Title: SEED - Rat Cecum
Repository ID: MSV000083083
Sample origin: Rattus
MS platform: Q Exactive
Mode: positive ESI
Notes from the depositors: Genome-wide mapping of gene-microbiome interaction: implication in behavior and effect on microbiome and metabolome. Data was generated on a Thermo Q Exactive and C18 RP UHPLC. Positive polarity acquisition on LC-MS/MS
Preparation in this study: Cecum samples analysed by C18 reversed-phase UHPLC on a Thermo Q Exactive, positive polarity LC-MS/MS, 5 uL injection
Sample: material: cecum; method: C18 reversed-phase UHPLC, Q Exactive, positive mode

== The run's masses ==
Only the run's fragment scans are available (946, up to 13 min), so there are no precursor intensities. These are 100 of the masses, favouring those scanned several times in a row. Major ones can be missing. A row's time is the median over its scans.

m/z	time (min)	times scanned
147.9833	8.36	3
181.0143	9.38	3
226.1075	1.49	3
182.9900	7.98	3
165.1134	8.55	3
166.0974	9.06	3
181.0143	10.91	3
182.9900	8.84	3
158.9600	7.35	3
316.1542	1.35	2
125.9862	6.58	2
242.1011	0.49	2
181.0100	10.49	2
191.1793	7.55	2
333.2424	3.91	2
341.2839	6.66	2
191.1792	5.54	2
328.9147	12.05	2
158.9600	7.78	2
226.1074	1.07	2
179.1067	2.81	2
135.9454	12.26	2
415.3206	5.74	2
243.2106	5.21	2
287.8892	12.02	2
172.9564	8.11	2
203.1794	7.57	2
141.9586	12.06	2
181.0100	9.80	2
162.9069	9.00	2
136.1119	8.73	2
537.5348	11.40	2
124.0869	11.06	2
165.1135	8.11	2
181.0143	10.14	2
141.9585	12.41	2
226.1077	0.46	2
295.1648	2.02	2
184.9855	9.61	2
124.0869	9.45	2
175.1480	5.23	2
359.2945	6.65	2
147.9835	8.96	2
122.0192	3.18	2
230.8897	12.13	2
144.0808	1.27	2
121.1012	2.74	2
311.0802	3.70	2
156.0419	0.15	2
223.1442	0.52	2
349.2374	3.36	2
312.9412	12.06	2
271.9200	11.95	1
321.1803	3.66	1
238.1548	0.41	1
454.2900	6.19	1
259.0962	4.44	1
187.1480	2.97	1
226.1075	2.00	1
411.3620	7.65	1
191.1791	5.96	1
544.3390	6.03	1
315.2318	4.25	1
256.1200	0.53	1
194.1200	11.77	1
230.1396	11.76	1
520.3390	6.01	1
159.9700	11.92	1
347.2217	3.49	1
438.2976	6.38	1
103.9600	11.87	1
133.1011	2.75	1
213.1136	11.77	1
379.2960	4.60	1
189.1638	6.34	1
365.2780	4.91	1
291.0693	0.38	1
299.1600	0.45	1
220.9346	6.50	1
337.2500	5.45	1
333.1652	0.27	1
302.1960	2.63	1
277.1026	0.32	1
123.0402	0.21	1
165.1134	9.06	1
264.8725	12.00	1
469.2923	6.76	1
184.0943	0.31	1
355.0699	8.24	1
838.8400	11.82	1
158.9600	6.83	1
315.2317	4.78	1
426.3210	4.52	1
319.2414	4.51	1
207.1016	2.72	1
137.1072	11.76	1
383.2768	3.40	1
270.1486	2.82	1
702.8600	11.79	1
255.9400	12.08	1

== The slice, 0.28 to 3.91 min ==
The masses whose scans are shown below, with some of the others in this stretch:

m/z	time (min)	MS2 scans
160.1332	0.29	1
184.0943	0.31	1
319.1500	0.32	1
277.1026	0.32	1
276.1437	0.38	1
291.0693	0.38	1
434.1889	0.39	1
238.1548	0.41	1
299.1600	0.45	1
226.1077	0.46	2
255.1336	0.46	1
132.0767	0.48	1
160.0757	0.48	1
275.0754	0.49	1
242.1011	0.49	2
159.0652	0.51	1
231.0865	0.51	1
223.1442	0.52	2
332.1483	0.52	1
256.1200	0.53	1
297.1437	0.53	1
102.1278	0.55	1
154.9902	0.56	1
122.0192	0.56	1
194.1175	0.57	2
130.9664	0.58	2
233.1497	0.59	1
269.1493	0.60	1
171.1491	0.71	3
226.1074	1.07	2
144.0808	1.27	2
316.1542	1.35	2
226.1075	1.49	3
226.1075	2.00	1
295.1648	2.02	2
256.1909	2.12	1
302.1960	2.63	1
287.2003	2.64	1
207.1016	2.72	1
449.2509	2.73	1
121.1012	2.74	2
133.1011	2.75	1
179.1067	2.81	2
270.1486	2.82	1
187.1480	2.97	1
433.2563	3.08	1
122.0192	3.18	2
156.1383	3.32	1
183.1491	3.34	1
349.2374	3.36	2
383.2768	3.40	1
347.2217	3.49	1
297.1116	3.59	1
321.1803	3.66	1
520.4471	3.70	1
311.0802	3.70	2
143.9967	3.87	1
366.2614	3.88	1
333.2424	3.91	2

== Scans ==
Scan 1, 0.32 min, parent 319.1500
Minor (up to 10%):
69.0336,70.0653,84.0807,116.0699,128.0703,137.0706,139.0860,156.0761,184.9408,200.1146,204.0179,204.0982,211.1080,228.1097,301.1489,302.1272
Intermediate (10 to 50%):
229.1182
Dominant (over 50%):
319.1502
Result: Ion C13H23N2O7+; neutral C13H22N2O7, RDBE 4; structure open.
Annotated peaks:
  69.0336 C4H5O+
  70.0653 C4H8N+
  84.0807 C5H10N+
  116.0699 C5H10NO2+
  128.0703 C6H10NO2+ loss of C7H13NO5
  137.0706 C7H9N2O+ loss of C6H14O6
  139.0860 C7H11N2O+ loss of C6H12O6
  211.1080 C10H15N2O3+ loss of C3H8O4
  228.1097 C10H16N2O4+•
  229.1182 C10H17N2O4+ loss of C3H6O3
  319.1502 C13H23N2O7+ (precursor)

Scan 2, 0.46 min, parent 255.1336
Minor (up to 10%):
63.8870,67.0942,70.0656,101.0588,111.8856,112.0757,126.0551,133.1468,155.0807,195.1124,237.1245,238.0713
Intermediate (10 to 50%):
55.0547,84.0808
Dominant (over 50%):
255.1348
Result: Ion formula probably C12H19N2O4+. Confidence 0.76.
Annotated peaks:
  55.0547 C4H7+
  70.0656 C4H8N+ loss of C8H11NO4
  84.0808 C5H10N+ loss of C7H9NO4
  101.0588 C5H9O2+ loss of C7H10N2O2
  112.0757 C6H10NO+ loss of C6H9NO3
  126.0551 C6H8NO2+ loss of C6H11NO2
  155.0807 C7H11N2O2+ loss of C5H8O2
  195.1124 C10H15N2O2+ loss of C2H4O2
  255.1348 C12H19N2O4+ (precursor)

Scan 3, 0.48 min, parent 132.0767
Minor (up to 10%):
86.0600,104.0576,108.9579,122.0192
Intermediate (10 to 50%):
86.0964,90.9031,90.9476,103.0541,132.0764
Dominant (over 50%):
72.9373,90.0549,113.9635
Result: Ion formula C4H10N3O2+; adduct and structure open. Some main peaks are unassigned, so the spectrum may be mixed.

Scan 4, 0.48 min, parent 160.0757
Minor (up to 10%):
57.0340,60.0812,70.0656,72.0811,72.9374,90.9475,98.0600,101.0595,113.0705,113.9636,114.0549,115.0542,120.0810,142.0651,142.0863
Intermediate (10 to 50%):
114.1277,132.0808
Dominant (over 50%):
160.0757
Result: Ion C10H10NO+, likely [M+H]+ of C10H9NO; structure open.

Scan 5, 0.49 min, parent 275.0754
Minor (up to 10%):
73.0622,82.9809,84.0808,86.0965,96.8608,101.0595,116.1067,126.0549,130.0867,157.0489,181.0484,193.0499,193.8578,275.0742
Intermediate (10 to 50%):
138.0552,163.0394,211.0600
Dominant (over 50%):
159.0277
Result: [M+Na]+ of C10H12N4O4; best candidate, uncertain: Deoxyinosine, O=c1[nH]cnc2c1ncn2C1CC(O)C(CO)O1. A better scan would help confirm this. Confidence 0.64.
Annotated peaks:
  84.0808 C5H10N+ loss of C5H2N3NaO4
  101.0595 C5H9O2+ loss of C5H3N4NaO2
  126.0549 C6H8NO2+ loss of C4H4N3NaO2
  138.0552 C7H8NO2+ loss of C3H4N3NaO2
  159.0277 C5H4N4NaO+ loss of C5H8O3
  181.0484 C8H6N4Na+ loss of C2H6O4
  211.0600 C9H8N4NaO+ loss of CH2O2 + H2O
  275.0742 C10H12N4NaO4+ (precursor)
Ranked candidates for C10H12N4O4 [M+Na]+:
  Deoxyinosine, O=c1[nH]cnc2c1ncn2C1CC(O)C(CO)O1 (0.64)
  none of these (0.36)

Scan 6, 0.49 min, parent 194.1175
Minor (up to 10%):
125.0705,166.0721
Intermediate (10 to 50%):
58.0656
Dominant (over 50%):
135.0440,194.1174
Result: [M]+ of C11H16NO2; best candidate, uncertain: (4-carboxyphenyl)methyl-trimethylazanium, C[N+](C)(C)Cc1ccc(C(=O)O)cc1. Confidence 0.57.
Annotated peaks:
  58.0656 C3H8N+ loss of C8H8O2
  135.0440 C8H7O2+ loss of C3H9N
  194.1174 C11H16NO2+ (precursor)
Ranked candidates for C11H16NO2 [M]+:
  (4-carboxyphenyl)methyl-trimethylazanium, C[N+](C)(C)Cc1ccc(C(=O)O)cc1 (0.57)
  (3-carboxyphenyl)methyl-trimethylazanium, C[N+](C)(C)Cc1cccc(C(=O)O)c1 (0.06)
  none of these (0.37)

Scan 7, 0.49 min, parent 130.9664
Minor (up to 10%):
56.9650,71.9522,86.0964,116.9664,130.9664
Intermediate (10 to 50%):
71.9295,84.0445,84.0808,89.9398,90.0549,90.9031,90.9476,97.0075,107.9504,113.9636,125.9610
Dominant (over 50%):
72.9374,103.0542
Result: Probably not a sample metabolite as such: iron adduct ion, FeC2H5NO2+. Confidence 0.97.

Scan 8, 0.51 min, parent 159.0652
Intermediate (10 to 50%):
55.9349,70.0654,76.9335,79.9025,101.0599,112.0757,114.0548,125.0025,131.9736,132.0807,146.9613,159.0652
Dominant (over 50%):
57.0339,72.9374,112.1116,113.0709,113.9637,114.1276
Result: Small ions: 114.0548 C5H8NO2+, 113.0709 C5H9N2O+, 101.0599 C5H9O2+, 57.0339 C3H5O+.

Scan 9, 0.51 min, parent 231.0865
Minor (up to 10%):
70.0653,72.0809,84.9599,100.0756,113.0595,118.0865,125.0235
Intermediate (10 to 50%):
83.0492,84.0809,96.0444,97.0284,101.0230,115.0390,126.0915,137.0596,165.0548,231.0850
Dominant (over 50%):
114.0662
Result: Small ions: 126.0915 C7H12NO+, 115.0390 C5H7O3+, 114.0662 C4H8N3O+, 113.0595 C6H9O2+, 101.0230 C4H5O3+, 100.0756 C5H10NO+, 97.0284 C5H5O2+, 96.0444 C5H6NO+, 84.0809 C5H10N+, 83.0492 C5H7O+, 72.0809 C4H10N+.

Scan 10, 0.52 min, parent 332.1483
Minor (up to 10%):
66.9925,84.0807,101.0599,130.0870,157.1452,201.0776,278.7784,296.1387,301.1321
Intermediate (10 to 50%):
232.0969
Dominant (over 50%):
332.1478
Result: Ion formula probably C18H22NO5+. A better scan would help confirm this. Confidence 0.70.
Annotated peaks:
  84.0807 C5H10N+
  101.0599 C5H9O2+
  130.0870 C6H12NO2+
  201.0776 C12H11NO2+•
  232.0969 C13H14NO3+ loss of C5H8O2
  332.1478 C18H22NO5+ (precursor)

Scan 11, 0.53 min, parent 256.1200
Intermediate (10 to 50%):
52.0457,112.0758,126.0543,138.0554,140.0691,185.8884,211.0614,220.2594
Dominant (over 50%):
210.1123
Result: Neutral losses: C2H7N to 211.0614. Small ions: 138.0554 C7H8NO2+, 112.0758 C6H10NO+.

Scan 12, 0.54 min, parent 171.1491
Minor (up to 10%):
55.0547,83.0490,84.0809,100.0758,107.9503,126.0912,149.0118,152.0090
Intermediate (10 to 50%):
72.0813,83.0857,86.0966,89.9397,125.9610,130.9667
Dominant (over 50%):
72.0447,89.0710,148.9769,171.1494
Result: Ion formula probably C9H19N2O+. Confidence 0.86.
Annotated peaks:
  55.0547 C4H7+ loss of C5H12N2O
  72.0447 C3H6NO+ loss of C6H13N
  72.0813 C4H10N+ loss of C5H9NO
  83.0490 C5H7O+ loss of C4H12N2
  83.0857 C6H11+ loss of C3H8N2O
  84.0809 C5H10N+ loss of C4H9NO
  86.0966 C5H12N+ loss of C4H7NO
  89.0710 C3H9N2O+ loss of C6H10
  100.0758 C5H10NO+ loss of C4H9N
  126.0912 C7H12NO+ loss of C2H7N
  171.1494 C9H19N2O+ (precursor)

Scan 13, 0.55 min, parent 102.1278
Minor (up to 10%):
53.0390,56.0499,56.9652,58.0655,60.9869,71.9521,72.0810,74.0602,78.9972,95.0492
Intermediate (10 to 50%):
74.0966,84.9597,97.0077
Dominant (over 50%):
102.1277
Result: Ion formula C6H16N+; adduct and structure open.

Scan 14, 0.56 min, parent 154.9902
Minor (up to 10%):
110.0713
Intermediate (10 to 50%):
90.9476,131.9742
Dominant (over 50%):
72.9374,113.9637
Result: Likely inorganic or metal-containing ion. Confidence 0.80.

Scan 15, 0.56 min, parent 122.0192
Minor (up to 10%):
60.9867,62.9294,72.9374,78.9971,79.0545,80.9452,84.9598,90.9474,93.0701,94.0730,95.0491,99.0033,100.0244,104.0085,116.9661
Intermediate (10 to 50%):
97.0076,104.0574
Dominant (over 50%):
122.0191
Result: Neutral losses: H2O to 104.0085.

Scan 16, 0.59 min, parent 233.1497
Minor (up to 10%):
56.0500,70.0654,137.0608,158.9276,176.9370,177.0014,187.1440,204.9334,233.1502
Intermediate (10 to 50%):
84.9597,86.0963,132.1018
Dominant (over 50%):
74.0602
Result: Ion C10H21N2O4+, likely [M+H]+ of C10H20N2O4; structure open. Confidence 0.95. Likely class: Carboxylic acids and derivatives.
Annotated peaks:
  56.0500 C3H6N+ loss of C7H15NO4
  70.0654 C4H8N+ loss of C6H13NO4
  74.0602 C3H8NO+ loss of C7H13NO3
  86.0963 C5H12N+ loss of C5H9NO4
  132.1018 C6H14NO2+ loss of C4H7NO2
  187.1440 C9H19N2O2+ loss of CH2O2
  233.1502 C10H21N2O4+ (precursor)

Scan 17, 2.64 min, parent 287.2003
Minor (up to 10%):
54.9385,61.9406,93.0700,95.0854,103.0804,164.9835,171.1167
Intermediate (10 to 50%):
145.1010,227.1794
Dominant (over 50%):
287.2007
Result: Ion formula C19H27O2+; adduct and structure open. Confidence 0.98.
Annotated peaks:
  93.0700 C7H9+ loss of C12H18O2
  95.0854 C7H11+ loss of C12H16O2
  145.1010 C11H13+ loss of C8H14O2
  171.1167 C13H15+ loss of C6H12O2
  227.1794 C17H23+ loss of C2H4O2
  287.2007 C19H27O2+ (precursor)
Ranked candidates for C19H26O2 [M+H]+:
  methyl (4E)-5,9-dimethyl-2-phenyldeca-4,8-dienoate, COC(=O)C(CC=C(C)CCC=C(C)C)c1ccccc1 (0.09)
  CC(=O)OC1CCC2C3CCC4=CCCCC4=C3CCC12 (0.06)
  CC(=O)OC1CCC2C3CCC4CCCCC4=C3C=CC12 (0.04)
  none of these (0.81)

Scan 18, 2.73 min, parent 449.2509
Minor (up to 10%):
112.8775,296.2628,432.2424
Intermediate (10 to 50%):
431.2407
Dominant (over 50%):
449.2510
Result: Ion formula C23H38NaO7+; adduct and structure open. Confidence 0.91.
Annotated peaks:
  431.2407 C23H36NaO6+ loss of H2O
  449.2510 C23H38NaO7+ (precursor)

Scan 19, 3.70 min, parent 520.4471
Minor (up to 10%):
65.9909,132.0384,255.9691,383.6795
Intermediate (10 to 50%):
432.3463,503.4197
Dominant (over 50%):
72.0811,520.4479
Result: Ion C31H58N3O3+, likely [M+H]+ of C31H57N3O3; structure open. Confidence 0.96. Likely class: Steroids and steroid derivatives.
Annotated peaks:
  72.0811 C4H10N+
  432.3463 C27H46NO3+ loss of C4H12N2
  503.4197 C31H55N2O3+ loss of NH3
  520.4479 C31H58N3O3+ (precursor)
Ranked candidates for C31H57N3O3 [M+H]+:
  CC(CCC(=O)NCCCNCCCCN)C1CCC2C3CC(O)C4CC(O)CCC4(C)C3CCC12C (in silico) (0.13)
  CC(CCC(=O)NCCCCNCCCN)C1CCC2C3CCC4CC(O)CCC4(C)C3CC(O)C12C (in silico) (0.06)
  CC(CCC(=O)NCCCNCCCCN)C1CCC2C3C(O)CC4CC(O)CCC4(C)C3CCC12C (in silico) (0.03)
  none of these (0.78)

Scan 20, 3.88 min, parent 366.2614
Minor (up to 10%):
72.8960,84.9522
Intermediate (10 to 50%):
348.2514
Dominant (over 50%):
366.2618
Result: Ion formula C19H37NNaO4+; adduct and structure open. Confidence 0.93.
Annotated peaks:
  348.2514 C19H35NNaO3+ loss of H2O
  366.2618 C19H37NNaO4+ (precursor)

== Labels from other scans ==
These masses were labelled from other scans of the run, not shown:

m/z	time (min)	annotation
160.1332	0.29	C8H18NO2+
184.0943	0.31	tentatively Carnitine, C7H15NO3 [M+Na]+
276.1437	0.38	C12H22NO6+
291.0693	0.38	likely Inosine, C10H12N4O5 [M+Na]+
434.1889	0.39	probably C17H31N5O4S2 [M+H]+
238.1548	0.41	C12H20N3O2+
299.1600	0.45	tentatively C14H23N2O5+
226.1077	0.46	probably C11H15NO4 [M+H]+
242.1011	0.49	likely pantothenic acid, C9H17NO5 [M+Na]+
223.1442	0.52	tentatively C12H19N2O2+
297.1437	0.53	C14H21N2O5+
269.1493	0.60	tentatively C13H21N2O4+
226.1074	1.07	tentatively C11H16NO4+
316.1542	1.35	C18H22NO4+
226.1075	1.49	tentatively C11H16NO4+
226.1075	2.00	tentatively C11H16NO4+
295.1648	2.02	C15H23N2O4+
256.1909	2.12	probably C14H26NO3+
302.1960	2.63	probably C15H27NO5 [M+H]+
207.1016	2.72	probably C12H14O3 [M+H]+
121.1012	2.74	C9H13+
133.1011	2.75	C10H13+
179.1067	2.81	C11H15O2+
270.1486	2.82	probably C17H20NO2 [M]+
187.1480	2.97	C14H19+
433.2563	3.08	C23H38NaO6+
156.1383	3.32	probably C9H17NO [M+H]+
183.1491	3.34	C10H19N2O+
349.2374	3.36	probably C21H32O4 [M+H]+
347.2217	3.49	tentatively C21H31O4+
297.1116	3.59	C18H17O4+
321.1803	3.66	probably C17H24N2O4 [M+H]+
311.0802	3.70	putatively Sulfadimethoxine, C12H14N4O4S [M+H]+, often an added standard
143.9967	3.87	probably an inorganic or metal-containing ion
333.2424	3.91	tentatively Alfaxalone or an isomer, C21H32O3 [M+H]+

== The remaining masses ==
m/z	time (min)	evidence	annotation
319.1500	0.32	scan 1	C13H23N2O7+
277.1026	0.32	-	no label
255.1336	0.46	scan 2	tentatively C12H19N2O4+
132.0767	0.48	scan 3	probably C4H10N3O2+ (the spectrum may be mixed)
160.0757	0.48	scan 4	probably C10H9NO [M+H]+
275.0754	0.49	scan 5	tentatively Deoxyinosine, C10H12N4O4 [M+Na]+
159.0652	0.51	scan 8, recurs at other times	no label (perhaps background, or a peak's tail)
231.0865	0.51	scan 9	no label
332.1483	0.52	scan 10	tentatively C18H22NO5+
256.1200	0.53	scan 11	no label
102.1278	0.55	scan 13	probably C6H16N+
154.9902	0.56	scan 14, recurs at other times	probably an inorganic or metal-containing ion (perhaps background, or a peak's tail)
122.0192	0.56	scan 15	no label
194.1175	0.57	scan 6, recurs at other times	tentatively (4-carboxyphenyl)methyl-trimethylazanium, C11H16NO2 [M]+, usually a lab contaminant (perhaps background, or a peak's tail)
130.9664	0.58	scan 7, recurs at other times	probably an iron adduct ion (perhaps background, or a peak's tail)
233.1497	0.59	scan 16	probably C10H20N2O4 [M+H]+
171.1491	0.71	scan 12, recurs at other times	tentatively C9H19N2O+ (perhaps background, or a peak's tail)
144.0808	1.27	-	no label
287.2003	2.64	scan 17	C19H27O2+
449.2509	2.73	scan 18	C23H38NaO7+
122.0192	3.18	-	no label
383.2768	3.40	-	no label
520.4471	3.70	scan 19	probably C31H57N3O3 [M+H]+
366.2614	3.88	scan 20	C19H37NNaO4+